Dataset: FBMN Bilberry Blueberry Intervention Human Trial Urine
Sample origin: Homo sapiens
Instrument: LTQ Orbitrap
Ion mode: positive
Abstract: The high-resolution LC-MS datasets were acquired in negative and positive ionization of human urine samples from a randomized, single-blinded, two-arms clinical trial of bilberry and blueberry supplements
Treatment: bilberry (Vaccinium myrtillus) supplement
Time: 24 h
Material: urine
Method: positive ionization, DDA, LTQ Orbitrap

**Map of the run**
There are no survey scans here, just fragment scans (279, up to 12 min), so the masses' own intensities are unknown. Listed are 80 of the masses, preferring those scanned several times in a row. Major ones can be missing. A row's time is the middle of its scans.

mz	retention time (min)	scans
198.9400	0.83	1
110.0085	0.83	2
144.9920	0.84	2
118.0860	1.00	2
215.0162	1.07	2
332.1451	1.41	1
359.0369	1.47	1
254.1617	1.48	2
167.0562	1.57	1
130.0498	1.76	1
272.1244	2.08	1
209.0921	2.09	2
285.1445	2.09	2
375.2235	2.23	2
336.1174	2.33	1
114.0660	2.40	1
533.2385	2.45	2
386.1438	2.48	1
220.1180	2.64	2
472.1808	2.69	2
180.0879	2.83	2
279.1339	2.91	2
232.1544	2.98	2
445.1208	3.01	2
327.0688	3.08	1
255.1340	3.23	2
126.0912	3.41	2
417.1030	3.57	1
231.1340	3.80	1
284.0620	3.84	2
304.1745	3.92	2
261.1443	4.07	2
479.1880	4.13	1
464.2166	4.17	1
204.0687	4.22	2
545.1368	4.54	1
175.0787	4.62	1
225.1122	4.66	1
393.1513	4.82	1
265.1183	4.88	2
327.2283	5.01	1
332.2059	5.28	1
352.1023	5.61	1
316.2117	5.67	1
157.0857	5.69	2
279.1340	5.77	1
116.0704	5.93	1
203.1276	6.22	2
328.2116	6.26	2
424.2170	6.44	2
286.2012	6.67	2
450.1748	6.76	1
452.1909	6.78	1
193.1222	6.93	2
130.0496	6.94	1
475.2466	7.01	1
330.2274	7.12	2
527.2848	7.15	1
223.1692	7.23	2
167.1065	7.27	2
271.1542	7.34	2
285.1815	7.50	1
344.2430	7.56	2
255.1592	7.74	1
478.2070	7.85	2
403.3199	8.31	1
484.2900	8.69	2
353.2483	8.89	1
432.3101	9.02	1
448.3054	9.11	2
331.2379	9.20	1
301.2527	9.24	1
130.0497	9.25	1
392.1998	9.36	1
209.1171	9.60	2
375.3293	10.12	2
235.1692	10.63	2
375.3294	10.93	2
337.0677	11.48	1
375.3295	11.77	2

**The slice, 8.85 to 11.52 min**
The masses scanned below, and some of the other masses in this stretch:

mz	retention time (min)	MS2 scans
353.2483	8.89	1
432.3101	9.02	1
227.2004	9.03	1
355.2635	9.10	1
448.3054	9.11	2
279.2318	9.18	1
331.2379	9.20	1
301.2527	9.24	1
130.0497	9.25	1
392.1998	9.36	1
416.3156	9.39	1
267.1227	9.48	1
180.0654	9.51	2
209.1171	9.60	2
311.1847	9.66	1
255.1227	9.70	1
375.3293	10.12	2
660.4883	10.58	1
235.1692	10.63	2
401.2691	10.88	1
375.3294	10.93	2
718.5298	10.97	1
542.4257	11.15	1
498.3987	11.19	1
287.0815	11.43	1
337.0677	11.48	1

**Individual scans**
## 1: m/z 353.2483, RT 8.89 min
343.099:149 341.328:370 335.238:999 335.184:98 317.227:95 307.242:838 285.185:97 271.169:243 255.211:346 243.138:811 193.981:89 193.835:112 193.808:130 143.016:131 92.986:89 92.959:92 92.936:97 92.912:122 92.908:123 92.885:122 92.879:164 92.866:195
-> Composition C24H33O2+; not identified further. A better scan would help confirm this.

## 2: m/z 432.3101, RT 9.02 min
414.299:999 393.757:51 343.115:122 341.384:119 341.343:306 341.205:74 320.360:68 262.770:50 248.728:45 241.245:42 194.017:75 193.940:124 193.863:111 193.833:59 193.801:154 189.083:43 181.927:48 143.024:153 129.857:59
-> Composition C26H42NO4+; not identified further. Some main peaks are unassigned, so the spectrum may be mixed.

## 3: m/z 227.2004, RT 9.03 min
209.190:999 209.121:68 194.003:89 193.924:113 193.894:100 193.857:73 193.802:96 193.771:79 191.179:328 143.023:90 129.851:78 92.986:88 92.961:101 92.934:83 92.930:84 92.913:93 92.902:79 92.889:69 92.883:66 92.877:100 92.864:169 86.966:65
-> Composition C14H27O2+; not identified further.
Fragment ions: 191.179 = C14H23+ loss of 2 H2O; 209.190 = C14H25O+ loss of H2O

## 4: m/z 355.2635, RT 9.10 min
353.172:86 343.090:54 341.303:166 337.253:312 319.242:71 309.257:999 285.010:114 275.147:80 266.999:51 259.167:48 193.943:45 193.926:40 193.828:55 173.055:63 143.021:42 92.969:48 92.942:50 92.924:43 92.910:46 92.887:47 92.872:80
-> Ion formula probably C24H35O2+.
Fragment ions: 309.257 = C23H33+ loss of CH2O2; 319.242 = C24H31+ loss of 2 H2O

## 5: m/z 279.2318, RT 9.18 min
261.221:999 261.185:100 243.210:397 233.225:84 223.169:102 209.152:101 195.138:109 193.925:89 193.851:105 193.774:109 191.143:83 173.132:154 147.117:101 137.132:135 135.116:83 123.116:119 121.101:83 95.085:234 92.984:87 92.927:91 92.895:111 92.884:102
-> Composition C18H31O2+; not identified further.
Fragment ions: 95.085 = C7H11+ loss of C11H20O2; 121.101 = C9H13+ loss of C9H18O2; 123.116 = C9H15+ loss of C9H16O2; 135.116 = C10H15+ loss of C8H16O2; 137.132 = C10H17+ loss of C8H14O2; 147.117 = C11H15+ loss of C7H16O2; 191.143 = C13H19O+ loss of C5H12O; 195.138 = C12H19O2+ loss of C6H12; 209.152 = C13H21O2+ loss of C5H10; 223.169 = C14H23O2+ loss of C4H8; 243.210 = C18H27+ loss of 2 H2O; 261.221 = C18H29O+ loss of H2O

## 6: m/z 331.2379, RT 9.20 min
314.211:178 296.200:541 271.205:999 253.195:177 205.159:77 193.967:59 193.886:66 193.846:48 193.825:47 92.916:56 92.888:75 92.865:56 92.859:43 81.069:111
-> Likely formula C20H27NO2 ([M+NH4]+, ion C20H31N2O2+).
Fragment ions: 81.069 = C6H9+; 205.159 = C14H21O+ loss of C6H10N2O; 253.195 = C19H25+ loss of CH6N2O2; 271.205 = C19H27O+ loss of CH4N2O; 296.200 = C20H26NO+ loss of H2O + NH3; 314.211 = C20H28NO2+ loss of NH3
Possible structures for C20H27NO2 [M+NH4]+ (probability): CC12CCC3C(CCC4=CC(OC#N)CCC43C)C1CCC2=O (in silico): 12%; CC12CCC3C(CC=C4CC(N=C=O)CCC43C)C1CCC2=O: 4%; none of these: 84%

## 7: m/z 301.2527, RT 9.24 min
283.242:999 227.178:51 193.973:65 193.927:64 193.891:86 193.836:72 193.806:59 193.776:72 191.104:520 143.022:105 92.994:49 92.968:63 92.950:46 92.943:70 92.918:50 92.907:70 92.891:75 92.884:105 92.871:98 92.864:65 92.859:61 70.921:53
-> Ion formula probably C21H33O+.
Fragment ions: 283.242 = C21H31+ loss of H2O

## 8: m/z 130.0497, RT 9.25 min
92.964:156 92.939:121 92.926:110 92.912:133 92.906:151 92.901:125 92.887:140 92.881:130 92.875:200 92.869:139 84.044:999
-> Likely formula C5H7NO3 ([M+H]+, ion C5H8NO3+). Some main peaks are unassigned, so the spectrum may be mixed.

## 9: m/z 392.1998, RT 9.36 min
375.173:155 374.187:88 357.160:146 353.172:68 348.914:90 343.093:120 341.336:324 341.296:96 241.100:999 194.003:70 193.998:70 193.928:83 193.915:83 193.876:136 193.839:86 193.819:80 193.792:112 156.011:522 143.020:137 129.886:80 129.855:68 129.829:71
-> Ion formula probably C20H30N3O3S+.
Fragment ions: 156.011 = C6H6NO2S+; 241.100 = C11H17N2O2S+ loss of C9H13NO; 375.173 = C20H27N2O3S+ loss of NH3
Possible structures for C20H29N3O3S [M+H]+ (probability): CC(C)CN(CC(O)C(N)Cc1ccccc1)S(=O)(=O)c1ccc(N)cc1: 38%; CC(C)CN(CCC(N)Cc1ccc(O)cc1)S(=O)(=O)c1ccc(N)cc1 (in silico): 6%; none of these: 56%

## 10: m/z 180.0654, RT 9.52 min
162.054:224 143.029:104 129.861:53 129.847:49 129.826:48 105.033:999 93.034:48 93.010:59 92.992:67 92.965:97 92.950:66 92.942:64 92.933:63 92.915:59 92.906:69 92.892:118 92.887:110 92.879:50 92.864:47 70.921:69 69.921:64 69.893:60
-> Tentatively Hippuric acid, O=C(O)CNC(=O)c1ccccc1 or a related isomer (C9H9NO3, [M+H]+). Class: Benzene and substituted derivatives.
Fragment ions: 105.033 = C7H5O+ loss of C2H5NO2; 162.054 = C9H8NO2+ loss of H2O
Possible structures for C9H9NO3 [M+H]+ (probability): Hippuric acid, O=C(O)CNC(=O)c1ccccc1: 30%; none of these: 70%

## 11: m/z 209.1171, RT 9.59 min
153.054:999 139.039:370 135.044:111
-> Likely formula C12H16O3 ([M+H]+, ion C12H17O3+).
Fragment ions: 135.044 = C8H7O2+ loss of C4H10O; 139.039 = C7H7O3+ loss of C5H10; 153.054 = C8H9O3+ loss of C4H8

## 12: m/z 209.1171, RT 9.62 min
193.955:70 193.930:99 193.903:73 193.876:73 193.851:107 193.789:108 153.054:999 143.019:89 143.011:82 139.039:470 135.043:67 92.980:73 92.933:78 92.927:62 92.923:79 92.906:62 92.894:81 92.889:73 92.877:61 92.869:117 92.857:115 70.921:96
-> Composition C12H17O3+; not identified further.
Fragment ions: 135.043 = C8H7O2+ loss of C4H10O; 139.039 = C7H7O3+ loss of C5H10; 153.054 = C8H9O3+ loss of C4H8

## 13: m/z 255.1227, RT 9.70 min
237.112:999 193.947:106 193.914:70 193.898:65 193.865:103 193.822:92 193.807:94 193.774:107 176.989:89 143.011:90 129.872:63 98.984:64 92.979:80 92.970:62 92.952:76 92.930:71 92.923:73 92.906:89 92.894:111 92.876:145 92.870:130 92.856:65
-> Ion formula probably C13H19O5+.
Fragment ions: 237.112 = C13H17O4+ loss of H2O

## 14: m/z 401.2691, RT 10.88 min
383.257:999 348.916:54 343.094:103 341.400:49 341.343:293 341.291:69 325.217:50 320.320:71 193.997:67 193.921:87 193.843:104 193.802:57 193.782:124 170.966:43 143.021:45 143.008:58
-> Ion formula probably C25H37O4+. A better scan would help confirm this.
Fragment ions: 383.257 = C25H35O3+ loss of H2O

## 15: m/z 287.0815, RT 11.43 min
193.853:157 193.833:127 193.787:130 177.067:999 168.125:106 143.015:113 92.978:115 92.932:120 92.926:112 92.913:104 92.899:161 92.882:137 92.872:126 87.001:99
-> Ion formula probably C9H21O6P2+. A better scan would help confirm this. Some main peaks are unassigned, so the spectrum may be mixed.

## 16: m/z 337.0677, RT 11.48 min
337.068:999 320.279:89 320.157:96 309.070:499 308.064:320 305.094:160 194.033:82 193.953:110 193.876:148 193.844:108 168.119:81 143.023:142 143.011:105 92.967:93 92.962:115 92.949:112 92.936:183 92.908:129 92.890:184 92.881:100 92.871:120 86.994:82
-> Ion formula probably C23H13OS+. A better scan would help confirm this.

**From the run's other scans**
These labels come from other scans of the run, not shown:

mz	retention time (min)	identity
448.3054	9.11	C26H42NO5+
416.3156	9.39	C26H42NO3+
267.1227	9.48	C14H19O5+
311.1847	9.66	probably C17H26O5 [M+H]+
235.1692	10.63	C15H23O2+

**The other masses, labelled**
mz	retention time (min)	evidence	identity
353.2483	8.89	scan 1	probably C24H33O2+
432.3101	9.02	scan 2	probably C26H42NO4+ (the spectrum may be mixed)
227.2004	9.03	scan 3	C14H27O2+
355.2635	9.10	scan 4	tentatively C24H35O2+
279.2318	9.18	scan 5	C18H31O2+
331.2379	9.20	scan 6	probably C20H27NO2 [M+NH4]+
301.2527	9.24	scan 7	tentatively C21H33O+
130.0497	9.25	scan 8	probably C5H7NO3 [M+H]+ (the spectrum may be mixed)
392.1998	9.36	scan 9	tentatively C20H30N3O3S+
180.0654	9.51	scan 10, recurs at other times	tentatively Hippuric acid or an isomer, C9H9NO3 [M+H]+ (perhaps background, or a peak's tail)
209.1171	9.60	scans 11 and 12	probably C12H16O3 [M+H]+
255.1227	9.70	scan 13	tentatively C13H19O5+
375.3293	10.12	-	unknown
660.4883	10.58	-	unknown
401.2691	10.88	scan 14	tentatively C25H37O4+
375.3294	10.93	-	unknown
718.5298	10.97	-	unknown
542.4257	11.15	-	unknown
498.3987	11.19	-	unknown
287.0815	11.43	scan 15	tentatively C9H21O6P2+ (the spectrum may be mixed)
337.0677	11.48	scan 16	tentatively C23H13OS+